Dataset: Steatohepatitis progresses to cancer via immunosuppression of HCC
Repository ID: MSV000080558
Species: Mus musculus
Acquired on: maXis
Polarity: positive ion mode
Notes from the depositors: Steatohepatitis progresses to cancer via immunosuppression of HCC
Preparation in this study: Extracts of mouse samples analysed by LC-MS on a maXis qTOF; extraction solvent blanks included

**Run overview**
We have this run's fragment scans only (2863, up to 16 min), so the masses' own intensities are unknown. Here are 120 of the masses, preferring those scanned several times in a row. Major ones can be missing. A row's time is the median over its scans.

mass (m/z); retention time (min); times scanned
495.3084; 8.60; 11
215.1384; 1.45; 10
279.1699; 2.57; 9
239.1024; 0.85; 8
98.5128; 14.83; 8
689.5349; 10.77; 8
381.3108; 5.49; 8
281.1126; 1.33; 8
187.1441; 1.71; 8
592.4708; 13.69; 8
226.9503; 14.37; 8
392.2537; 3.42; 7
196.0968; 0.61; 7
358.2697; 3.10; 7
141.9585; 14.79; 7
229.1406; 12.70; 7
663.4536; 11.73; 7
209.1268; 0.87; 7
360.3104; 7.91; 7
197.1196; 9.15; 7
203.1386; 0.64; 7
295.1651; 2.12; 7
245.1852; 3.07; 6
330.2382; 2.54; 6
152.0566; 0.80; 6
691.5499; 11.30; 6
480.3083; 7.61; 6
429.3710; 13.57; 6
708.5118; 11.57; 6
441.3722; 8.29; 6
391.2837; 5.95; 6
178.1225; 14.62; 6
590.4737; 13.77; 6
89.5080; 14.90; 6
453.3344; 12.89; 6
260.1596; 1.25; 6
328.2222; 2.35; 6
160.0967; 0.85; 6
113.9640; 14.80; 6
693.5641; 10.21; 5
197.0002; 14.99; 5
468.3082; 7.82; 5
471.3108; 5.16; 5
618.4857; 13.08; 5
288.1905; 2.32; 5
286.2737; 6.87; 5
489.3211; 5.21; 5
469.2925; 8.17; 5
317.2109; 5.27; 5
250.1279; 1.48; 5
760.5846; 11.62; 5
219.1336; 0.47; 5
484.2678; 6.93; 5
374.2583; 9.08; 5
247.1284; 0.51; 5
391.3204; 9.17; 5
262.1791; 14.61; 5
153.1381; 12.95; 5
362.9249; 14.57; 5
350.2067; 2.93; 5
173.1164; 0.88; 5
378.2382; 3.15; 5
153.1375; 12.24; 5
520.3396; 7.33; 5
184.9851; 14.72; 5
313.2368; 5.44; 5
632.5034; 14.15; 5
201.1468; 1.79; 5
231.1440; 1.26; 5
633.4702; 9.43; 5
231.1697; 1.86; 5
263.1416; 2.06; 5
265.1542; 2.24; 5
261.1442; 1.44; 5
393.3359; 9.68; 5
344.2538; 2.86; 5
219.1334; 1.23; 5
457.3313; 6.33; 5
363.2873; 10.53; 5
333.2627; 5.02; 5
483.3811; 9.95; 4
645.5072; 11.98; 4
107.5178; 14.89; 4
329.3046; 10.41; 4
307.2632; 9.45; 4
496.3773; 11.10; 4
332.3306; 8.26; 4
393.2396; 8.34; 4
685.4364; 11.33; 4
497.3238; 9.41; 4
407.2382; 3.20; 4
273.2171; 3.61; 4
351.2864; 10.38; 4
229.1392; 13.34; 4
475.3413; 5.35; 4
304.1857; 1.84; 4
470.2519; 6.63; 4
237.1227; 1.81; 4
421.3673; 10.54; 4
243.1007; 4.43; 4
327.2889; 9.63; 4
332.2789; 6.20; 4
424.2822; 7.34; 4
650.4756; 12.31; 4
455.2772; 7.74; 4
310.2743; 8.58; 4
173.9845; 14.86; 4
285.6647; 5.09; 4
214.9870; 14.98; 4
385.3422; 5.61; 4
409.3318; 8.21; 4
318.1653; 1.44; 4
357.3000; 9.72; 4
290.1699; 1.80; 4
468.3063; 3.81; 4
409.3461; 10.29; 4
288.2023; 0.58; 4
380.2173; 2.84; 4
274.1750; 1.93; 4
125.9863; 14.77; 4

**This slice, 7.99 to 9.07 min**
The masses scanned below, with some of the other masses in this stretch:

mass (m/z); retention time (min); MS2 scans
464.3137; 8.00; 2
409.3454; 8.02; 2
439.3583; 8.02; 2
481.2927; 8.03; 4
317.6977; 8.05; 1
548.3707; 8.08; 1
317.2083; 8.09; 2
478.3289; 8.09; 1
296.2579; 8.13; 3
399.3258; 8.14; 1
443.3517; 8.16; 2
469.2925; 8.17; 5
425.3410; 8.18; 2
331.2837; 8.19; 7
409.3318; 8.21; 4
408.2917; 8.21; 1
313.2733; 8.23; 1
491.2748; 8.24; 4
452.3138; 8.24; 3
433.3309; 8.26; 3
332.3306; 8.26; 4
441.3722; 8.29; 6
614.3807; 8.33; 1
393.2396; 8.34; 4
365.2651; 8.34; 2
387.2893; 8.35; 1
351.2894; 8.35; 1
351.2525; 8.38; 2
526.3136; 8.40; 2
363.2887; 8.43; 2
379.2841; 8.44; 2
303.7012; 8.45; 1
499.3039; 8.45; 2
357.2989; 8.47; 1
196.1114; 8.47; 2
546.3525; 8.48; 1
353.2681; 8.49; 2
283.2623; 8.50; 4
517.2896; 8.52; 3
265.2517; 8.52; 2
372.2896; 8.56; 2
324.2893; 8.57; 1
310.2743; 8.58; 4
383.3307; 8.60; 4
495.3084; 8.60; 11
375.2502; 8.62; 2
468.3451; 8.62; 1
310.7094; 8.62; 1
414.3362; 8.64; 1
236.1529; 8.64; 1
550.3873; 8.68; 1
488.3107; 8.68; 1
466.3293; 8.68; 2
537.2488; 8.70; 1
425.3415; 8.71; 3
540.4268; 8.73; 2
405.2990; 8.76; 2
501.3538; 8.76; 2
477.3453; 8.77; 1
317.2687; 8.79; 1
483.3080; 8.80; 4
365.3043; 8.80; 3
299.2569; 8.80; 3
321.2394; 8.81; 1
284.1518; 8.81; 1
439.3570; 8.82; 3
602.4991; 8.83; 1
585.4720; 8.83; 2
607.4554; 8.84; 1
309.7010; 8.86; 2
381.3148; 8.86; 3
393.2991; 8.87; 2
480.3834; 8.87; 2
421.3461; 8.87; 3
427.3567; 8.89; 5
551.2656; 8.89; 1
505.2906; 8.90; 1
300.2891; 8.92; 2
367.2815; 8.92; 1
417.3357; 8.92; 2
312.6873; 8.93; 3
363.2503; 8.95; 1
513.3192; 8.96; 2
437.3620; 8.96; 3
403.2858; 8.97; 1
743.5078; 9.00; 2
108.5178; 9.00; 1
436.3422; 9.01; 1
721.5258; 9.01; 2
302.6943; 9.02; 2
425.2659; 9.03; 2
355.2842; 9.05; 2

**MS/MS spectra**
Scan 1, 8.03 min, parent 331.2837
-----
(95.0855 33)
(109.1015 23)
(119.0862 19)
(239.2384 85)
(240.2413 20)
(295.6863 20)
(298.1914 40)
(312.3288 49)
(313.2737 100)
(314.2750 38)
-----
Composition C19H39O4+; not identified further.

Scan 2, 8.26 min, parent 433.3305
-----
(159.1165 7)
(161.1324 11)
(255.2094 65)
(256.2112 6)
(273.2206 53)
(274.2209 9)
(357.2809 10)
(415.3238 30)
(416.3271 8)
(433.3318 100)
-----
Likely formula C27H44O4 ([M+H]+, ion C27H45O4+). Confidence 0.95.
Peak assignments: 159.1165 C12H15+; 161.1324 C12H17+; 255.2094 C19H27+; 273.2206 C19H29O+; 433.3318 C27H45O4+ precursor

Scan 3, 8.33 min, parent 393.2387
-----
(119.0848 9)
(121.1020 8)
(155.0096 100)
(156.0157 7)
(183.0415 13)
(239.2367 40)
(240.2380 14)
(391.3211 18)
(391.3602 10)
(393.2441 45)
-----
Best ion formula, uncertain: C19H38O6P+. Confidence 0.50.
Peak assignments: 119.0848 C9H11+; 155.0096 C3H8O5P+; 183.0415 C5H12O5P+; 239.2367 C16H31O+

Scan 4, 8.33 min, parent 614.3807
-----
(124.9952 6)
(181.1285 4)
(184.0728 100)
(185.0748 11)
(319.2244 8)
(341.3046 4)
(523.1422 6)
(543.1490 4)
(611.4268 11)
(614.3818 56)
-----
Lipid: PC 24:4 (C32H56NO8P, [M+H]+).
Peak assignments: 184.0728 C5H15NO4P+; 341.3046 C21H41O3+; 614.3818 C32H57NO8P+ precursor

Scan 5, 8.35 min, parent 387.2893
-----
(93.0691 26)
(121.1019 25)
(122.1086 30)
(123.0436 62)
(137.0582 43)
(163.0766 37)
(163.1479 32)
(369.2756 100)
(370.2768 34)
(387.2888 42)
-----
Best ion formula, uncertain: C25H39O3+.

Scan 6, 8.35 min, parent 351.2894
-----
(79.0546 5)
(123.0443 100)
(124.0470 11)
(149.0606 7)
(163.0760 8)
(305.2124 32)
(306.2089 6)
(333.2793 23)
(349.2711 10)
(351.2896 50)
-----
Likely formula C22H38O3 ([M+H]+, ion C22H39O3+). Confidence 0.82.
Peak assignments: 79.0546 C6H7+; 123.0443 C7H7O2+; 163.0760 C10H11O2+; 333.2793 C22H37O2+ (loss of H2O); 351.2896 C22H39O3+ precursor

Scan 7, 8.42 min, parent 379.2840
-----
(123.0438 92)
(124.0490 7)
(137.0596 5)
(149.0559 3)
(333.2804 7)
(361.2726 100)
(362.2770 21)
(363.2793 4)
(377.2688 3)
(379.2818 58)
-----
Likely formula C23H38O4 ([M+H]+, ion C23H39O4+). Confidence 0.98.
Possible structures for C23H38O4 [M+H]+ (probability): 17-(3,5-dihydroxyphenyl)heptadecanoic acid, O=C(O)CCCCCCCCCCCCCCCCc1cc(O)cc(O)c1 (in silico), p=0.10; something else, p=0.90
Peak assignments: 123.0438 C7H7O2+; 137.0596 C8H9O2+; 361.2726 C23H37O3+ (loss of H2O); 379.2818 C23H39O4+ precursor

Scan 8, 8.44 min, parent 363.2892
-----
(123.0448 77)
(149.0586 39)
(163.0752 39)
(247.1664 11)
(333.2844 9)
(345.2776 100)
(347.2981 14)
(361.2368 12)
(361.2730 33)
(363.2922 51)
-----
Composition C23H39O3+; not identified further. Confidence 0.97.
Possible structures for C23H38O3 [M+H]+ (probability): 2-[(Z,2R)-2-hydroxyheptadec-8-enyl]benzene-1,4-diol, CCCCCCCCC=CCCCCCC(O)Cc1cc(O)ccc1O, p=0.13; 5-[(Z,11S)-11-hydroxyheptadec-8-enyl]benzene-1,3-diol, CCCCCCC(O)CC=CCCCCCCCc1cc(O)cc(O)c1, p=0.11; Hansfordiol G, CCC(O)CCCCCC=CCCCCCCCc1cc(O)cc(O)c1, p=0.10; Hansfordiol E, CC(O)CCCCCCC=CCCCCCCCc1cc(O)cc(O)c1, p=0.08; 5-[(E)-10-hydroxyheptadec-12-enyl]benzene-1,3-diol, CCCCC=CCC(O)CCCCCCCCCc1cc(O)cc(O)c1, p=0.04; something else, p=0.54
Peak assignments: 149.0586 C9H9O2+; 163.0752 C10H11O2+; 345.2776 C23H37O2+ (loss of H2O); 363.2922 C23H39O3+ precursor

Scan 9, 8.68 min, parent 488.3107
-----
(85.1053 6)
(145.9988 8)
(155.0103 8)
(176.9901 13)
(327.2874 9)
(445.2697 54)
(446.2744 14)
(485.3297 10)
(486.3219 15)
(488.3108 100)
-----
Tentatively the lipid LPE O-18:1 (C23H48NO6P, [M+Na]+). Confidence 0.60.
Peak assignments: 327.2874 C20H39O3+; 445.2697 C21H43NaO6P+ (loss of C2H5N); 488.3108 C23H48NNaO6P+ precursor

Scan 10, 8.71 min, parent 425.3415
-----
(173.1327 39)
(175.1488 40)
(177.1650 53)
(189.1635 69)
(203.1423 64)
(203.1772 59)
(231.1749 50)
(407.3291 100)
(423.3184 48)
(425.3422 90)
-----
Likely formula C29H44O2 ([M+H]+, ion C29H45O2+). Confidence 0.76.
Peak assignments: 173.1327 C13H17+; 175.1488 C13H19+; 189.1635 C14H21+; 203.1423 C14H19O+; 231.1749 C16H23O+; 407.3291 C29H43O+ (loss of H2O); 425.3422 C29H45O2+ precursor

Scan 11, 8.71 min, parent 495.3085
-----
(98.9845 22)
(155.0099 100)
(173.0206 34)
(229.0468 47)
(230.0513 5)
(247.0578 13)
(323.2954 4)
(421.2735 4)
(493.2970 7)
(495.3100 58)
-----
Likely the lipid LPG O-18:2 (C24H47O8P, [M+H]+). Confidence 0.74.
Peak assignments: 98.9845 H4O4P+; 155.0099 C3H8O5P+; 173.0206 C3H10O6P+; 229.0468 C6H14O7P+; 247.0578 C6H16O8P+; 323.2954 C21H39O2+; 495.3100 C24H48O8P+ precursor

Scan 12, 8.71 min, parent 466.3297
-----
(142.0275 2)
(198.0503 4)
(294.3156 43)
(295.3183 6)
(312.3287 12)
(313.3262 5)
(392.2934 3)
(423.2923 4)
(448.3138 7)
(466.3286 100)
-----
Comes out with scan 9, and the two masses fit one molecule, C23H48NO6P, as [M+Na]+ there and [M+H]+ here. That would make the ion C23H49NO6P+.
Peak assignments: 294.3156 C20H40N+; 392.2934 C20H43NO4P+ (loss of C3H6O2); 466.3286 C23H49NO6P+ precursor

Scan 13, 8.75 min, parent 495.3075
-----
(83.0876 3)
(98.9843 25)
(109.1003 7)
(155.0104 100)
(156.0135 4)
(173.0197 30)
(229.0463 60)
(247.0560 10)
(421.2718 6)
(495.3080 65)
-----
Likely formula C24H47O8P ([M+H]+, ion C24H48O8P+). Confidence 0.95. Class: Glycerophospholipids.
Peak assignments: 98.9843 H4O4P+; 109.1003 C8H13+; 155.0104 C3H8O5P+; 173.0197 C3H10O6P+; 229.0463 C6H14O7P+; 421.2718 C21H42O6P+ (loss of C3H6O2); 495.3080 C24H48O8P+ precursor

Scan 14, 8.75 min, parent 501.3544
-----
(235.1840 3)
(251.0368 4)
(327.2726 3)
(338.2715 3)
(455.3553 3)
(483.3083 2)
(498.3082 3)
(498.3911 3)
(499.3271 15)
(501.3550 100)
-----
Best ion formula, uncertain: C29H50NaO5+. This ion alone may not settle the call.

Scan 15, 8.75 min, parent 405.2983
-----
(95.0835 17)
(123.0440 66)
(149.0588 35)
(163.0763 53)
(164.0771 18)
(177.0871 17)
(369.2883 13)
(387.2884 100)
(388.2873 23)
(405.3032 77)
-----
Neutral losses: H2O to 387.2884. Low-mass fragments fit 123.0440 C7H7O2+. No formula scored well. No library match.

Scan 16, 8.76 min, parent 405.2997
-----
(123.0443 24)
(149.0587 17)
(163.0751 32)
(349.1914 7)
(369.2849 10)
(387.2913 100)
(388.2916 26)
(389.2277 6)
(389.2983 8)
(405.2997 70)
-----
Likely formula C25H40O4 ([M+H]+, ion C25H41O4+).

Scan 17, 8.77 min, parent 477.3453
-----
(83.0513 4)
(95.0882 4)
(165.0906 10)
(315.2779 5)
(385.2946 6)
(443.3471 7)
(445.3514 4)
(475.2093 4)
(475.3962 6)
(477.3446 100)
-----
No formula scored well. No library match.

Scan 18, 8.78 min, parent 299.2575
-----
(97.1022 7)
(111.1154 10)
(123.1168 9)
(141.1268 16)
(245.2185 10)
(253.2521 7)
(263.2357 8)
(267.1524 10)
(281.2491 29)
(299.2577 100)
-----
Composition C18H35O3+; not identified further.

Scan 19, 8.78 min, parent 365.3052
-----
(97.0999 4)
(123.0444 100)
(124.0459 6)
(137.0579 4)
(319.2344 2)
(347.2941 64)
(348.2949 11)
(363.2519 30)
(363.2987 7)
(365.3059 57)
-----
Likely formula C23H40O3 ([M+H]+, ion C23H41O3+). A better scan would help confirm this. Confidence 0.74.
Possible structures for C23H40O3 [M+H]+ (probability): Isomahubannolide-23, C=C1OC(=O)C(=CCCCCCCCCCCCCCCCCC)C1O, p=0.04; Hansfordiol A, CC(O)CCCCCCCCCCCCCCCc1cc(O)cc(O)c1, p=0.03; 5-[(2R)-2-hydroxyheptadecyl]benzene-1,3-diol, CCCCCCCCCCCCCCCC(O)Cc1cc(O)cc(O)c1, p=0.03; something else, p=0.90
Peak assignments: 123.0444 C7H7O2+; 347.2941 C23H39O2+ (loss of H2O); 365.3059 C23H41O3+ precursor

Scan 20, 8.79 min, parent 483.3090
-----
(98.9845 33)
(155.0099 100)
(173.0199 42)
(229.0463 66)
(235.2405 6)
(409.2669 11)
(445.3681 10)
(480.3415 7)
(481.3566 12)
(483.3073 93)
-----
Best ion formula, uncertain: C30H43O5+. This spectrum alone may not be enough to confirm it. Some main peaks are unassigned, so the spectrum may be mixed.

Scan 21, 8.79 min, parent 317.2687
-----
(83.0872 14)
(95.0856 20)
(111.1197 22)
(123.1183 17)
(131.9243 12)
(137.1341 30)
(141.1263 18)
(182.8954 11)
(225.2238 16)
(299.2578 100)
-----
Likely the lipid MG 15:0 (C18H36O4, [M+H]+).

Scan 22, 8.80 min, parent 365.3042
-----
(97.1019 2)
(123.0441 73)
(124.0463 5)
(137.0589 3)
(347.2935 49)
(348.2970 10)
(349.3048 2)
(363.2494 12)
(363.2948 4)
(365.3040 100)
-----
Likely formula C23H40O3 ([M+H]+, ion C23H41O3+). Confidence 0.97.
Possible structures for C23H40O3 [M+H]+ (probability): 5-[(2R)-2-hydroxyheptadecyl]benzene-1,3-diol, CCCCCCCCCCCCCCCC(O)Cc1cc(O)cc(O)c1, p=0.04; Hansfordiol A, CC(O)CCCCCCCCCCCCCCCc1cc(O)cc(O)c1, p=0.03; Hansfordiol C, CCC(O)CCCCCCCCCCCCCCc1cc(O)cc(O)c1, p=0.03; something else, p=0.90
Peak assignments: 123.0441 C7H7O2+; 137.0589 C8H9O2+; 347.2935 C23H39O2+ (loss of H2O); 365.3040 C23H41O3+ precursor

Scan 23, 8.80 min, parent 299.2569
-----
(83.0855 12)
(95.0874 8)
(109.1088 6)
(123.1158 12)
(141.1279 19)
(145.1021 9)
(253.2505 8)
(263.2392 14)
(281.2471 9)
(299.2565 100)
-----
Composition C18H35O3+; not identified further.

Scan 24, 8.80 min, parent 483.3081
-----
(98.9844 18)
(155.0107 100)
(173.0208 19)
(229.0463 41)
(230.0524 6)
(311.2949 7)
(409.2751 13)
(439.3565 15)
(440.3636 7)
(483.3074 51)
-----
Best ion formula, uncertain: C23H48O8P+. This ion alone may not settle the call. Confidence 0.57.
Peak assignments: 98.9844 H4O4P+; 155.0107 C3H8O5P+; 173.0208 C3H10O6P+; 229.0463 C6H14O7P+; 311.2949 C20H39O2+; 483.3074 C23H48O8P+ precursor

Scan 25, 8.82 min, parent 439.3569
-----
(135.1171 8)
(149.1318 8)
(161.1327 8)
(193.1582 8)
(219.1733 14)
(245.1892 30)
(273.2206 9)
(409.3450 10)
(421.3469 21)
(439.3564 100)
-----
Composition C30H47O2+; not identified further. Confidence 1.00.
Peak assignments: 135.1171 C10H15+; 149.1318 C11H17+; 161.1327 C12H17+; 193.1582 C13H21O+; 219.1733 C15H23O+; 245.1892 C17H25O+; 273.2206 C19H29O+; 409.3450 C29H45O+ (loss of CH2O); 421.3469 C30H45O+ (loss of H2O); 439.3564 C30H47O2+ precursor

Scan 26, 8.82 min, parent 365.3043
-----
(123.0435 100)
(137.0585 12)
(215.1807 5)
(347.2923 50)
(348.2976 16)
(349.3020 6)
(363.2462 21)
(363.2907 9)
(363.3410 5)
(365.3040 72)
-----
Best ion formula, uncertain: C23H41O3+. A better scan would help confirm this. Confidence 0.83.
Peak assignments: 123.0435 C7H7O2+; 137.0585 C8H9O2+; 347.2923 C23H39O2+ (loss of H2O); 365.3040 C23H41O3+ precursor

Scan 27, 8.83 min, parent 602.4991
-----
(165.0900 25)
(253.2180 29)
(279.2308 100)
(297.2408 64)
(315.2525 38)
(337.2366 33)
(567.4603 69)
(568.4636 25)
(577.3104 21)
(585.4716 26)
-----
Likely formula C34H64O7 ([M+NH4]+, ion C34H68NO7+). Confidence 0.94.
Peak assignments: 165.0900 C10H13O2+; 279.2308 C18H31O2+; 297.2408 C18H33O3+; 315.2525 C18H35O4+; 567.4603 C34H63O6+ (loss of H2O + NH3); 585.4716 C34H65O7+ (loss of NH3)

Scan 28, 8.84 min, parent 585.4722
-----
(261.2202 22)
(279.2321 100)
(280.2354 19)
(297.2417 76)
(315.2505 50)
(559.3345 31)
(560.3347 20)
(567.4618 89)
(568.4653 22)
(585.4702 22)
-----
Appears at about the same time as scan 27, and the two masses fit one molecule, C34H64O7, as [M+NH4]+ there and [M+H]+ here. So this ion is probably C34H65O7+.
Peak assignments: 261.2202 C18H29O+; 279.2321 C18H31O2+; 297.2417 C18H33O3+; 567.4618 C34H63O6+ (loss of H2O); 585.4702 C34H65O7+ precursor

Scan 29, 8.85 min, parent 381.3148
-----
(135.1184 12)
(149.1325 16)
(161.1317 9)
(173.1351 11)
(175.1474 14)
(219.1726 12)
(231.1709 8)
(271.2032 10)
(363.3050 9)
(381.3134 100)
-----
Best ion formula, uncertain: C27H41O+.

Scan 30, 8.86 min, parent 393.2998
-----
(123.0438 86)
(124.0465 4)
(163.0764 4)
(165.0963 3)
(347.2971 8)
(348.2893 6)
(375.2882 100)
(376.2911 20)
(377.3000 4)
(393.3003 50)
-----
Composition C24H41O4+; not identified further. A better scan would help confirm this. Confidence 0.91.
Peak assignments: 123.0438 C7H7O2+; 375.2882 C24H39O3+ (loss of H2O)

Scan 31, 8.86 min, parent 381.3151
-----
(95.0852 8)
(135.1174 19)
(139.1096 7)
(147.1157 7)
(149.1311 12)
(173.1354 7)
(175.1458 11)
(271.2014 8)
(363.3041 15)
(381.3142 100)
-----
Best ion formula, uncertain: C27H41O+. A better scan would help confirm this.

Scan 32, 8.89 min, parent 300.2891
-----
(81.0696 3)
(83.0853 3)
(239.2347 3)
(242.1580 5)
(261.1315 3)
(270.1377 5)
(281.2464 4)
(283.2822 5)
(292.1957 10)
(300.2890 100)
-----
Composition C18H38NO2+; not identified further.

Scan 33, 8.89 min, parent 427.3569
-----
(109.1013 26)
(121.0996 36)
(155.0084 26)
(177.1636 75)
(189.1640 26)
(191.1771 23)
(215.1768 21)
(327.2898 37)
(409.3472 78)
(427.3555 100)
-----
Composition C29H47O2+; not identified further. A better scan would help confirm this.

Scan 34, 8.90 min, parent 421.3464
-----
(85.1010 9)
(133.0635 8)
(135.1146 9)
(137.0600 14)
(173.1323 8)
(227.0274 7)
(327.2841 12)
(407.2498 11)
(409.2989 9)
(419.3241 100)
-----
Best ion formula, uncertain: C30H45O+. A better scan would help confirm this. Some main peaks are unassigned, so the spectrum may be mixed.

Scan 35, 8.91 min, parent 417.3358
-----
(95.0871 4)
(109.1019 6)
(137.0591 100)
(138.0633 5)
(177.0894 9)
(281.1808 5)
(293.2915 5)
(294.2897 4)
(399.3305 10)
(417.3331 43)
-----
Composition C27H45O3+; not identified further. Confidence 0.97.
Possible structures for C27H46O4 [M+H-H2O]+ (probability): [16]-Gingerol, CCCCCCCCCCCCCCCC(O)CC(=O)CCc1ccc(O)c(OC)c1, p=0.20; something else, p=0.80
Peak assignments: 109.1019 C8H13+; 137.0591 C8H9O2+; 417.3331 C27H45O3+ precursor

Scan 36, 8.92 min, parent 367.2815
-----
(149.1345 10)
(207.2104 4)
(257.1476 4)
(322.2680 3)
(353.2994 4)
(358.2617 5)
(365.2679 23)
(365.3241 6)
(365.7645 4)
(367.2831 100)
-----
Best ion formula, uncertain: C20H40NaO4+. This ion alone may not settle the call.

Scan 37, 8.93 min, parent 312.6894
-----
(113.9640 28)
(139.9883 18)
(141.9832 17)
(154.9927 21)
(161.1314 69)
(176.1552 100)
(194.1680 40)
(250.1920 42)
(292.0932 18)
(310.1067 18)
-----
No formula scored well. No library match.

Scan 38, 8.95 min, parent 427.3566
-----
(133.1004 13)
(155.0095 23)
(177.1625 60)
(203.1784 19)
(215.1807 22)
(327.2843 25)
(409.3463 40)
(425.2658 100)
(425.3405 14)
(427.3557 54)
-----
Composition C29H47O2+; not identified further.

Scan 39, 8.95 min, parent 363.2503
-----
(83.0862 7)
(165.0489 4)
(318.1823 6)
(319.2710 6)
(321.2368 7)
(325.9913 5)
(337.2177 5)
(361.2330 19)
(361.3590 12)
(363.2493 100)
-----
Best ion formula, uncertain: C20H36NaO4+.

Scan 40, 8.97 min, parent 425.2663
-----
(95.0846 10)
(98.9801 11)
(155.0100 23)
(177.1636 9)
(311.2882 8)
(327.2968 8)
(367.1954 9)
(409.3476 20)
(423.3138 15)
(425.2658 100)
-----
Tentatively the lipid LPA 17:0 (C20H41O7P, [M+H]+).

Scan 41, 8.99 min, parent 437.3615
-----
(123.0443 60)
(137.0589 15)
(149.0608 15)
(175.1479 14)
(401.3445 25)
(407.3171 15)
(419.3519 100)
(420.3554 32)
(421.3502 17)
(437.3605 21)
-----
Composition C27H49O4+; not identified further. Confidence 0.96.
Peak assignments: 123.0443 C7H7O2+; 137.0589 C8H9O2+; 175.1479 C13H19+; 419.3519 C27H47O3+ (loss of H2O); 437.3605 C27H49O4+ precursor

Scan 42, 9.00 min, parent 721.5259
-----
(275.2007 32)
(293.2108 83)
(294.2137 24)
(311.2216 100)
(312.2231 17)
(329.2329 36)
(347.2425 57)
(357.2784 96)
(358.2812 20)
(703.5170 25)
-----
Neutral losses: H2O to 703.5170. No formula scored well. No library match.

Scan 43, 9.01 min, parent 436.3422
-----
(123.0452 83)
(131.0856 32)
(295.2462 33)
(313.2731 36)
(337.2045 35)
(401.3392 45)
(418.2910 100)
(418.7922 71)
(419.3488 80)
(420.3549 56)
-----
Best ion formula, uncertain: C26H46NO4+. Some main peaks are unassigned, so the spectrum may be mixed.

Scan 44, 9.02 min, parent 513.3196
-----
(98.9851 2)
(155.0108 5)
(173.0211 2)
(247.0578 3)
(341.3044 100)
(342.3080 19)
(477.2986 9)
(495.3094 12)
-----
Likely the lipid LPG 18:0 (C24H49O9P, [M+H]+). Confidence 0.76.
Peak assignments: 155.0108 C3H8O5P+; 341.3044 C21H41O3+; 477.2986 C24H46O7P+ (loss of 2 H2O); 495.3094 C24H48O8P+ (loss of H2O)

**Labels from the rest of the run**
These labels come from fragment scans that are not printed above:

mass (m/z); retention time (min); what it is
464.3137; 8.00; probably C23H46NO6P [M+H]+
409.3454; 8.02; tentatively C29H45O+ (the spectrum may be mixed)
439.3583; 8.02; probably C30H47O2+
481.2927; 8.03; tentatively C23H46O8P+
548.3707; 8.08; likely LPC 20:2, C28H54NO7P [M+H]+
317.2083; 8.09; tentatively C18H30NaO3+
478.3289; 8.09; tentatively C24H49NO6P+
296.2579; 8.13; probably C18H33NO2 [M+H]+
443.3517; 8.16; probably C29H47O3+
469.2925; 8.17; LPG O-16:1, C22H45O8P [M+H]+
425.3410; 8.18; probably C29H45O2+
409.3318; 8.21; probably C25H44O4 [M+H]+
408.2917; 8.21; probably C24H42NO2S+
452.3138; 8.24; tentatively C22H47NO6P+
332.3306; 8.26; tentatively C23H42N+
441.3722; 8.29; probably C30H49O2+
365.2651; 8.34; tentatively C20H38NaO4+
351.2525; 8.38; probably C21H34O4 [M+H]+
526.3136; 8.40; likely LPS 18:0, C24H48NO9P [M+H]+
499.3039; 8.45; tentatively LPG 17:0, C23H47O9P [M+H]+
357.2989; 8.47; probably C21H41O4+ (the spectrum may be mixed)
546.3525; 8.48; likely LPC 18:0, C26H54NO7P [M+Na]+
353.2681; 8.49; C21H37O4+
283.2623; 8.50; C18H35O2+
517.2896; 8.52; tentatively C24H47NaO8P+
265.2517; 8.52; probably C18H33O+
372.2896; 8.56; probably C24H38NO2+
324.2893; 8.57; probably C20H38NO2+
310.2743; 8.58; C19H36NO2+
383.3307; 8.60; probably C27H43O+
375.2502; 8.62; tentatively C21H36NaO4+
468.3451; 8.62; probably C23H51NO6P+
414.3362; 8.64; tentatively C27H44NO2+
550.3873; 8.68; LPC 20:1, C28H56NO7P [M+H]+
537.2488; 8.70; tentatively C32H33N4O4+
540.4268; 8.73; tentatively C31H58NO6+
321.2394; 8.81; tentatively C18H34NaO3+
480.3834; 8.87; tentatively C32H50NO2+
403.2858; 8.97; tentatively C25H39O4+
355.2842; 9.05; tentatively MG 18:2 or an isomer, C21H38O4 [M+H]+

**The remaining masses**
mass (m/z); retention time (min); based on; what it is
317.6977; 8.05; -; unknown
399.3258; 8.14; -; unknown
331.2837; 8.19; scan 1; probably C19H39O4+
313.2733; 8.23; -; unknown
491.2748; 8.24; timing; probably [M+Na]+ of the molecule that gives 469.2925 (LPG O-16:1)
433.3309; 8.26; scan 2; probably C27H44O4 [M+H]+
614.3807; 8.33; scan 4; PC 24:4, C32H56NO8P [M+H]+
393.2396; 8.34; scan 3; tentatively C19H38O6P+
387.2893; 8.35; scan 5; tentatively C25H39O3+
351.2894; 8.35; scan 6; probably C22H38O3 [M+H]+
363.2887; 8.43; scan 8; C23H39O3+
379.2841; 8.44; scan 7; probably C23H38O4 [M+H]+
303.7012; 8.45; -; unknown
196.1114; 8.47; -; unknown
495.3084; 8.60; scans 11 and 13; likely LPG O-18:2, C24H47O8P [M+H]+
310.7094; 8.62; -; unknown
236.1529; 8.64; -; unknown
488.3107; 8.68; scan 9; tentatively LPE O-18:1, C23H48NO6P [M+Na]+
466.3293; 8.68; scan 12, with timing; probably [M+H]+ of the molecule that gives 488.3107 (tentatively LPE O-18:1)
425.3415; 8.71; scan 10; probably C29H44O2 [M+H]+
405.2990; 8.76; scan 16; probably C25H40O4 [M+H]+
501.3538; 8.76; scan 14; tentatively C29H50NaO5+
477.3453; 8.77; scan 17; unknown
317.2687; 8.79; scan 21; likely MG 15:0, C18H36O4 [M+H]+
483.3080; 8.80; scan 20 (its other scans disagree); tentatively C30H43O5+ (the spectrum may be mixed)
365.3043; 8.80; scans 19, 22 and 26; probably C23H40O3 [M+H]+
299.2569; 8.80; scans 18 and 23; probably C18H35O3+
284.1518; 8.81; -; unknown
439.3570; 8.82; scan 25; C30H47O2+
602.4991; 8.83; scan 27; probably C34H64O7 [M+NH4]+
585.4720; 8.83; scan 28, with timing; probably [M+H]+ of the molecule that gives 602.4991 (C34H64O7)
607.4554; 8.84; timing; probably [M+Na]+ of the molecule that gives 602.4991 (C34H64O7)
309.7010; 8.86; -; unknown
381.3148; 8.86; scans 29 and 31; tentatively C27H41O+
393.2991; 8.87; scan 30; probably C24H41O4+
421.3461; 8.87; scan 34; tentatively C30H45O+ (the spectrum may be mixed)
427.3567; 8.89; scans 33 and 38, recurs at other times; probably C29H47O2+ (perhaps background, or a peak's tail)
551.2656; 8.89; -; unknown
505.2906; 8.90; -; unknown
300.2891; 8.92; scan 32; probably C18H38NO2+
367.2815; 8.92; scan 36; tentatively C20H40NaO4+
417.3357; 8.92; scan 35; C27H45O3+
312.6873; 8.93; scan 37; unknown
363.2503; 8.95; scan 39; tentatively C20H36NaO4+
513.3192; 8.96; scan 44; likely LPG 18:0, C24H49O9P [M+H]+
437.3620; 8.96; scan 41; C27H49O4+
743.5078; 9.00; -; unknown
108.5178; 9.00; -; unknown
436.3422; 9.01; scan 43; tentatively C26H46NO4+ (the spectrum may be mixed)
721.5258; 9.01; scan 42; unknown
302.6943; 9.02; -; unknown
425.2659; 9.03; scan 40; tentatively LPA 17:0, C20H41O7P [M+H]+, often an added standard

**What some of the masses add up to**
- At 8.17 min, 2 masses probably come from one molecule, LPG O-16:1 (C22H45O8P): 469.2925 [M+H]+ and 491.2748 [M+Na]+.
- At 8.68 min, 2 masses probably come from one molecule, tentatively LPE O-18:1 (C23H48NO6P): 488.3107 [M+Na]+ and 466.3293 [M+H]+.
- At 8.83 min, 3 masses probably come from one molecule, C34H64O7: 602.4991 [M+NH4]+, 585.4720 [M+H]+ and 607.4554 [M+Na]+.